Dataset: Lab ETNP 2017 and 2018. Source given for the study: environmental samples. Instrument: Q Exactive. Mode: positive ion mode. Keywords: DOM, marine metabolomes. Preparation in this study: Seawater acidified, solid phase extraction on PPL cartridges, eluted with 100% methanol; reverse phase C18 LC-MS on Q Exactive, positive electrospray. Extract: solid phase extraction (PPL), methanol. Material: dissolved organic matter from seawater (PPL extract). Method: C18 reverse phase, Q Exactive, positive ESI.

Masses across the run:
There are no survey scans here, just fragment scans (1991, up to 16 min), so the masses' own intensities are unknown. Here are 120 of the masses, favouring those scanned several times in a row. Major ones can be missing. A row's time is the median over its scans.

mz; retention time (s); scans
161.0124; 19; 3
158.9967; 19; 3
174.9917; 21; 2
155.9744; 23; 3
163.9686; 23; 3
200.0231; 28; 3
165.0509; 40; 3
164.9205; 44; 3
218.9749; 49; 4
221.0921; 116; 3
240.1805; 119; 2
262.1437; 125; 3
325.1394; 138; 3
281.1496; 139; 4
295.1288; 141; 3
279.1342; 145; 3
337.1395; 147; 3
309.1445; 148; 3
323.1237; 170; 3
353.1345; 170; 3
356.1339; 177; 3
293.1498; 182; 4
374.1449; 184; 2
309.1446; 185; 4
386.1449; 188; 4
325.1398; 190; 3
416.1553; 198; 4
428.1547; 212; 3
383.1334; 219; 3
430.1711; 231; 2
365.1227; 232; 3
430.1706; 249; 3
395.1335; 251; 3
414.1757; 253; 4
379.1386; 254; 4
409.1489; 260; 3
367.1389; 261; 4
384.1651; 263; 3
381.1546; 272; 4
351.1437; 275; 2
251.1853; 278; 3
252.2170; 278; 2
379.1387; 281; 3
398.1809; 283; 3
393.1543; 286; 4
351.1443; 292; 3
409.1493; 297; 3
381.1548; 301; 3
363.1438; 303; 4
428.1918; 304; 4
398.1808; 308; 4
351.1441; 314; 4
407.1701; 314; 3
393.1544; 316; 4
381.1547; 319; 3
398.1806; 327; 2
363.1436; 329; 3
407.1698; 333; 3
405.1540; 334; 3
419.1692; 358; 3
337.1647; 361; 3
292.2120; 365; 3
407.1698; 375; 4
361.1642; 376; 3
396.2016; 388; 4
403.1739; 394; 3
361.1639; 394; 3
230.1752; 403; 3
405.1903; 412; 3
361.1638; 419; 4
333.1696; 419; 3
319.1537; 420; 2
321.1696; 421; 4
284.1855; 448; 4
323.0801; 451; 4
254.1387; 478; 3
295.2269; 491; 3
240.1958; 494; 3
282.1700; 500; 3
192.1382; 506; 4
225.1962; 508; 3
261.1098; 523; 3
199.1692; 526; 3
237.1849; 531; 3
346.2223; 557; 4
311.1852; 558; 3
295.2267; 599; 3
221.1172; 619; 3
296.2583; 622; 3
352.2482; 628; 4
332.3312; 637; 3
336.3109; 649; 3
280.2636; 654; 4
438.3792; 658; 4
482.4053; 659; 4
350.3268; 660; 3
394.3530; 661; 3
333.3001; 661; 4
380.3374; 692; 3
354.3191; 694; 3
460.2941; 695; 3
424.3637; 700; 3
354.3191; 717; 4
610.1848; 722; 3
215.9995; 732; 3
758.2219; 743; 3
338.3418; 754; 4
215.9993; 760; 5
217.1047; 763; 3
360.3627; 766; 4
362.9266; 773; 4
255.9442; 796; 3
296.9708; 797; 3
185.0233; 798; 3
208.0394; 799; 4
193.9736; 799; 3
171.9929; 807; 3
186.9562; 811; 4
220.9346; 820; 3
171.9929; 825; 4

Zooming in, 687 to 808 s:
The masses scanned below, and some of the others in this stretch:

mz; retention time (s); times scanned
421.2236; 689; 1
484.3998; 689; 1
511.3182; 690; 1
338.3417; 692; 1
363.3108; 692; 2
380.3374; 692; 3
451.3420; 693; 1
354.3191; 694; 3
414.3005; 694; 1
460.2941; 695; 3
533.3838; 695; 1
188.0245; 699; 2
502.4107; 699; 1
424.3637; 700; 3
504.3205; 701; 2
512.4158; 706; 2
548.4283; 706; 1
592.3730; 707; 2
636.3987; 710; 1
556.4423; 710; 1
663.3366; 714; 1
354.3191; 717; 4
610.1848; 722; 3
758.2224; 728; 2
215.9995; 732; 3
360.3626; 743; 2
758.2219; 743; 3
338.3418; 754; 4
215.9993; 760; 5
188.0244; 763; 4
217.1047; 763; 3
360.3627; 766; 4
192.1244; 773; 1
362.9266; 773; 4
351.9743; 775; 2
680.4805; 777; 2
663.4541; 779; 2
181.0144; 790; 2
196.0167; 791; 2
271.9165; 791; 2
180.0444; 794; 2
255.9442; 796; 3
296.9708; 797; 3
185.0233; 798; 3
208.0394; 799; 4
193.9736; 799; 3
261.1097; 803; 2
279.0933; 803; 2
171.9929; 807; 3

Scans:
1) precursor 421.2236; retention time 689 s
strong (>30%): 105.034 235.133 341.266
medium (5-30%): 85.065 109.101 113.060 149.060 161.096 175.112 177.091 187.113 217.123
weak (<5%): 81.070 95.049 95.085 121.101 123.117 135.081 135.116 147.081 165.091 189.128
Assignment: Tentatively 2-[2-(2-dodecoxyethoxy)ethoxy]ethyl hydrogen sulfate, CCCCCCCCCCCCOCCOCCOCCOS(=O)(=O)O or a related isomer (C18H38O7S, [M+Na]+). Class: Organic sulfuric acids and derivatives. This ion alone may not settle the call.
Assigned peaks: 341.266 = C18H38NaO4+; 217.123 = C14H17O2+; 189.128 = C13H17O+; 177.091 = C11H13O2+; 175.112 = C12H15O+; 161.096 = C11H13O+; 149.060 = C9H9O2+; 113.060 = C6H9O2+; 109.101 = C8H13+; 105.034 = C7H5O+; 95.085 = C7H11+; 95.049 = C6H7O+; 85.065 = C5H9O+; 81.070 = C6H9+

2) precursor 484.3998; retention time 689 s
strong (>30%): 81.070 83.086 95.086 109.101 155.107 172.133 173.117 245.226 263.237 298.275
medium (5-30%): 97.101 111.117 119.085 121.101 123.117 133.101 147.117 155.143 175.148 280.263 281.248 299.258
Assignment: Ion formula probably C28H54NO5+.
Assigned peaks: 299.258 = C18H35O3+; 298.275 = C18H36NO2+; 281.248 = C18H33O2+; 280.263 = C18H34NO+; 263.237 = C18H31O+; 245.226 = C18H29+; 175.148 = C13H19+; 173.117 = C9H17O3+; 172.133 = C9H18NO2+; 155.143 = C10H19O+; 155.107 = C9H15O2+; 147.117 = C11H15+; 133.101 = C10H13+; 123.117 = C9H15+; 121.101 = C9H13+; 119.085 = C9H11+; 111.117 = C8H15+; 109.101 = C8H13+; 97.101 = C7H13+; 95.086 = C7H11+; 83.086 = C6H11+; 81.070 = C6H9+

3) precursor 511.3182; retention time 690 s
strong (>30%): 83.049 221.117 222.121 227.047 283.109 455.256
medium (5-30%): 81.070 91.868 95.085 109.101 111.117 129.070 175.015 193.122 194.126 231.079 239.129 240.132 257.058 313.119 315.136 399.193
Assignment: Composition C28H48O6P+; not identified further. This ion alone may not settle the call.
Assigned peaks: 455.256 = C24H40O6P+; 399.193 = C20H32O6P+; 315.136 = C15H24O5P+; 313.119 = C15H22O5P+; 283.109 = C14H20O4P+; 257.058 = C11H14O5P+; 231.079 = C10H16O4P+; 227.047 = C10H12O4P+; 221.117 = C13H17O3+; 193.122 = C12H17O2+; 175.015 = C6H8O4P+; 129.070 = C10H9+; 111.117 = C8H15+; 109.101 = C8H13+; 95.085 = C7H11+; 83.049 = C5H7O+; 81.070 = C6H9+

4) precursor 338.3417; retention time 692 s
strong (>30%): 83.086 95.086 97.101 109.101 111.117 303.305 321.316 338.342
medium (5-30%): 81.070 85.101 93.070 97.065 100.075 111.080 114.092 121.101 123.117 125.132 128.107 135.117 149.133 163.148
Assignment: [M+H]+ of FA 22:1 amide, C22H43NO; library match, given at the level the spectrum supports. Double-bond position and branching are not determined. Class: fatty acid amide.
Assigned peaks: 338.342 = C22H44NO+ precursor; 321.316 = C22H41O+; 303.305 = C22H39+; 163.148 = C12H19+; 149.133 = C11H17+; 135.117 = C10H15+; 128.107 = C7H14NO+; 125.132 = C9H17+; 123.117 = C9H15+; 121.101 = C9H13+; 114.092 = C6H12NO+; 111.117 = C8H15+; 111.080 = C7H11O+; 109.101 = C8H13+; 100.075 = C5H10NO+; 97.101 = C7H13+; 97.065 = C6H9O+; 95.086 = C7H11+; 93.070 = C7H9+; 85.101 = C6H13+; 83.086 = C6H11+; 81.070 = C6H9+

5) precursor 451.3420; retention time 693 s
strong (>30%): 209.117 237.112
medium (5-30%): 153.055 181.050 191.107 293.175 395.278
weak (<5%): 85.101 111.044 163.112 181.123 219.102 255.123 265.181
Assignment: Level 4: C27H47O5+.
Assigned peaks: 395.278 = C23H39O5+; 293.175 = C17H25O4+; 237.112 = C13H17O4+; 209.117 = C12H17O3+; 191.107 = C12H15O2+; 181.050 = C9H9O4+; 153.055 = C8H9O3+; 111.044 = C6H7O2+; 85.101 = C6H13+

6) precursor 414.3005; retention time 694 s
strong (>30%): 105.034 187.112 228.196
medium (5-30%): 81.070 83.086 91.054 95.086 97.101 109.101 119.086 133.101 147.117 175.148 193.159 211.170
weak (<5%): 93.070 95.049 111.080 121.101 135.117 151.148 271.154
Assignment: Composition C26H40NO3+; not identified further.
Assigned peaks: 228.196 = C13H26NO2+; 211.170 = C13H23O2+; 193.159 = C13H21O+; 187.112 = C13H15O+; 175.148 = C13H19+; 151.148 = C11H19+; 147.117 = C11H15+; 133.101 = C10H13+; 119.086 = C9H11+; 109.101 = C8H13+; 105.034 = C7H5O+; 97.101 = C7H13+; 95.086 = C7H11+; 93.070 = C7H9+; 91.054 = C7H7+; 83.086 = C6H11+; 81.070 = C6H9+

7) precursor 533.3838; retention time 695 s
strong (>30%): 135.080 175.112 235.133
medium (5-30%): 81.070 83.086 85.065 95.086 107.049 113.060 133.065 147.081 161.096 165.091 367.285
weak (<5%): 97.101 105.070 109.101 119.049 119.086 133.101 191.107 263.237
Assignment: Ion formula probably C32H53O6+.
Assigned peaks: 367.285 = C22H39O4+; 235.133 = C14H19O3+; 191.107 = C12H15O2+; 175.112 = C12H15O+; 165.091 = C10H13O2+; 161.096 = C11H13O+; 147.081 = C10H11O+; 135.080 = C9H11O+; 133.101 = C10H13+; 133.065 = C9H9O+; 113.060 = C6H9O2+; 109.101 = C8H13+; 107.049 = C7H7O+; 97.101 = C7H13+; 95.086 = C7H11+; 85.065 = C5H9O+; 83.086 = C6H11+; 81.070 = C6H9+

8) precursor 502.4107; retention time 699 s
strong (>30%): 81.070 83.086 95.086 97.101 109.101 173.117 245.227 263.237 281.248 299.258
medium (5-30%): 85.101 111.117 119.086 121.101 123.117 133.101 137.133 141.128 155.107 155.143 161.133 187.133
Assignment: Likely formula C28H52O6 ([M+NH4]+, ion C28H56NO6+).
Assigned peaks: 299.258 = C18H35O3+; 281.248 = C18H33O2+; 263.237 = C18H31O+; 245.227 = C18H29+; 187.133 = C10H19O3+; 173.117 = C9H17O3+; 161.133 = C12H17+; 155.143 = C10H19O+; 155.107 = C9H15O2+; 141.128 = C9H17O+; 137.133 = C10H17+; 133.101 = C10H13+; 123.117 = C9H15+; 121.101 = C9H13+; 119.086 = C9H11+; 111.117 = C8H15+; 109.101 = C8H13+; 97.101 = C7H13+; 95.086 = C7H11+; 85.101 = C6H13+; 83.086 = C6H11+; 81.070 = C6H9+

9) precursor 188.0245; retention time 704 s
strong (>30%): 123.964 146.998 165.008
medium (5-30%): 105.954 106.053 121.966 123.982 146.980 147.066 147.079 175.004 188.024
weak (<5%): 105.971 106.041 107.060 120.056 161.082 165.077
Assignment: Likely iron adduct ion: FeC5H12N2O2+.

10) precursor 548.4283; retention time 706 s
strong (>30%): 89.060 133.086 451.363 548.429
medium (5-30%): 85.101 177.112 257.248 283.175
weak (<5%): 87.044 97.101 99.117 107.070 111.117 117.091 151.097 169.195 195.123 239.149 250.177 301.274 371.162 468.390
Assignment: Likely formula C31H59NO5 ([M+Na]+, ion C31H59NNaO5+). Class: Carboxylic acids and derivatives. This ion alone may not settle the call.
Assigned peaks: 548.429 = C31H59NNaO5+ precursor; 301.274 = C18H37O3+; 257.248 = C16H33O2+; 250.177 = C13H25NNaO2+; 97.101 = C7H13+; 85.101 = C6H13+

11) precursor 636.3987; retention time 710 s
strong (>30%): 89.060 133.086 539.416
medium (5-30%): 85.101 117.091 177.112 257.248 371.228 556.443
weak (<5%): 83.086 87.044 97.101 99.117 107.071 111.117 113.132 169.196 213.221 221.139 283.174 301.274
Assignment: Likely CCCCCCCCCCCCOCCOCCOCCOCCOCCOCCOCCOCCOS(=O)(=O)O or a close isomer (C28H58O12S, [M+NH4]+). Class: Organic sulfuric acids and derivatives.
Assigned peaks: 539.416 = C28H59O9+; 371.228 = C16H35O9+; 301.274 = C18H37O3+; 257.248 = C16H33O2+; 177.112 = C8H17O4+; 133.086 = C6H13O3+; 117.091 = C6H13O2+; 89.060 = C4H9O2+; 87.044 = C4H7O2+; 85.101 = C6H13+

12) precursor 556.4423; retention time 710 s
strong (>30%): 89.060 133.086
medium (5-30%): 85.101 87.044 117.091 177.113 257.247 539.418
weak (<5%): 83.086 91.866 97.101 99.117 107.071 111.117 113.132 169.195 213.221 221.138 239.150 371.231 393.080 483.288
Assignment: Composition C28H62NO9+; not identified further. Class: Organooxygen compounds.
Assigned peaks: 257.247 = C16H33O2+; 177.113 = C8H17O4+; 133.086 = C6H13O3+; 117.091 = C6H13O2+; 111.117 = C8H15+; 89.060 = C4H9O2+; 87.044 = C4H7O2+; 85.101 = C6H13+

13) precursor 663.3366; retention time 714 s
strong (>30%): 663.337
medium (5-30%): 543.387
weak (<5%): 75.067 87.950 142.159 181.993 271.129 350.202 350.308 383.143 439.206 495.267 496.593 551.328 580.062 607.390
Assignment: Elutes with scan 11, and the two masses fit one molecule, C28H58O12S, as [M+NH4]+ there and [M+2Na-H]+ here. Without that clue: Ion formula probably C31H47N6O10+. This spectrum alone may not be enough to confirm it.

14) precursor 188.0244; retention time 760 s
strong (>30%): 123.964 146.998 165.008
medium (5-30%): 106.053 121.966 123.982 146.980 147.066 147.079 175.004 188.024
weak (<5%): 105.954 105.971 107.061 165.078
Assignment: Likely iron adduct ion: FeC5H12N2O2+.

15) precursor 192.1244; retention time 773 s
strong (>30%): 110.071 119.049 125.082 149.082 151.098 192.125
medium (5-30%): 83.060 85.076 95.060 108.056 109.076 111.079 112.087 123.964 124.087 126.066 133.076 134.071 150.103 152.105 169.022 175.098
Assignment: Ion formula probably C9H14N5+.
Assigned peaks: 192.125 = C9H14N5+ precursor; 175.098 = C9H11N4+; 152.105 = C7H12N4+•; 151.098 = C7H11N4+; 150.103 = C8H12N3+; 149.082 = C7H9N4+; 134.071 = C7H8N3+; 133.076 = C8H9N2+; 125.082 = C5H9N4+; 124.087 = C6H10N3+; 112.087 = C5H10N3+; 110.071 = C5H8N3+; 109.076 = C6H9N2+; 108.056 = C5H6N3+; 95.060 = C5H7N2+; 85.076 = C4H9N2+; 83.060 = C4H7N2+

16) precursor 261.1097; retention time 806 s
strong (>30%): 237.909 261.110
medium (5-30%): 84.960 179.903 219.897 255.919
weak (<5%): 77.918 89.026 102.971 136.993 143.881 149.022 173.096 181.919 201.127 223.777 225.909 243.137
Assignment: Reads as inorganic or metal-containing ion.

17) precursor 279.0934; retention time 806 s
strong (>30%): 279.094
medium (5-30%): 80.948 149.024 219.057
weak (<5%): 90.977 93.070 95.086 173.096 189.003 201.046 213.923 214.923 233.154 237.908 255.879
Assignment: Composition C18H16OP+; not identified further. A better scan would help confirm this.

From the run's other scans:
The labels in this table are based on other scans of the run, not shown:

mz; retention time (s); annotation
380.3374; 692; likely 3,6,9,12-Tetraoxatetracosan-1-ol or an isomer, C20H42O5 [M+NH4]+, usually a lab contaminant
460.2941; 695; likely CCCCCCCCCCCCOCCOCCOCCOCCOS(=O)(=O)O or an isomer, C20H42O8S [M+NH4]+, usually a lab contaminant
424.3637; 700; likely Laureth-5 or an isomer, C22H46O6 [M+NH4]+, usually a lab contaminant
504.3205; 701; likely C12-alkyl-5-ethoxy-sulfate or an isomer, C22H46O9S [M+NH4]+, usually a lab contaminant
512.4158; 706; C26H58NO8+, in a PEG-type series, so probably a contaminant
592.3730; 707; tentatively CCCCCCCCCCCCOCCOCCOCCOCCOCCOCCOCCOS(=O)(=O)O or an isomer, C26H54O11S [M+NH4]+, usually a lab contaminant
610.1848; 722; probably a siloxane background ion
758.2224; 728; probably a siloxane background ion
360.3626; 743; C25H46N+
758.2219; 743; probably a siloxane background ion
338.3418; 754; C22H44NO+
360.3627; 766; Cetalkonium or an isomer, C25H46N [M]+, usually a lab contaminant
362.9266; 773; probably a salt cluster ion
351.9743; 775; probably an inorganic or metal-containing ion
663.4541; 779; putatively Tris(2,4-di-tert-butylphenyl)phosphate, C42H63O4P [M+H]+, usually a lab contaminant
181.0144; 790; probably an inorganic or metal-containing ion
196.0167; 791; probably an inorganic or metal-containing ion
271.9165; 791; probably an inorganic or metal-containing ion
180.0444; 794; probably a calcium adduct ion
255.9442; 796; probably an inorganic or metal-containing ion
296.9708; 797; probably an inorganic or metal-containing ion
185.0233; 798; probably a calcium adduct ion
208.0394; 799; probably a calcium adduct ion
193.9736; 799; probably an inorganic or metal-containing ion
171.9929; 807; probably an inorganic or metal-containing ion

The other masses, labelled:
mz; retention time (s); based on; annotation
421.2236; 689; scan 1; tentatively 2-[2-(2-dodecoxyethoxy)ethoxy]ethyl hydrogen sulfate or an isomer, C18H38O7S [M+Na]+, usually a lab contaminant
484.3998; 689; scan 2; tentatively C28H54NO5+
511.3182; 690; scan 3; probably C28H48O6P+
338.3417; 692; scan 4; putatively FA 22:1 amide, C22H43NO [M+H]+, usually a lab contaminant
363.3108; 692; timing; probably [M+H]+ of the molecule that gives 380.3374 (likely 3,6,9,12-Tetraoxatetracosan-1-ol or an isomer), usually a lab contaminant
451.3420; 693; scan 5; C27H47O5+
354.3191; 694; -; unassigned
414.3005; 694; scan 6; C26H40NO3+
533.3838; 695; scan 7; tentatively C32H53O6+
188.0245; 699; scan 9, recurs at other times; probably an iron adduct ion (perhaps background, or a peak's tail)
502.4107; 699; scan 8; probably C28H52O6 [M+NH4]+
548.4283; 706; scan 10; probably C31H59NO5 [M+Na]+
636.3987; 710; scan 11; likely CCCCCCCCCCCCOCCOCCOCCOCCOCCOCCOCCOCCOS(=O)(=O)O or an isomer, C28H58O12S [M+NH4]+, usually a lab contaminant
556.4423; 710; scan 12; C28H62NO9+, in a PEG-type series, so probably a contaminant
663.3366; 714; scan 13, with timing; tentatively C31H47N6O10+, though it may just be [M+2Na-H]+ of the molecule that gives 636.3987 (C28H58O12S), usually a lab contaminant
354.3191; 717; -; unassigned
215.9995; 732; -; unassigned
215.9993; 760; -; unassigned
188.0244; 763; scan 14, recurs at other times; probably an iron adduct ion (perhaps background, or a peak's tail)
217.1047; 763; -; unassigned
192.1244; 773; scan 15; tentatively C9H14N5+
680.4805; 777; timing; probably [M+NH4]+ of the molecule that gives 663.4541 (putatively Tris(2,4-di-tert-butylphenyl)phosphate), usually a lab contaminant
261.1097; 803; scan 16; probably an inorganic or metal-containing ion
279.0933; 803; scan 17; probably C18H16OP+

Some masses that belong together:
- At 692 s, 2 masses probably come from one molecule, likely 3,6,9,12-Tetraoxatetracosan-1-ol or an isomer (C20H42O5), usually a lab contaminant: 380.3374 [M+NH4]+ and 363.3108 [M+H]+.
- At 779 s, 2 masses probably come from one molecule, putatively Tris(2,4-di-tert-butylphenyl)phosphate (C42H63O4P), usually a lab contaminant: 663.4541 [M+H]+ and 680.4805 [M+NH4]+.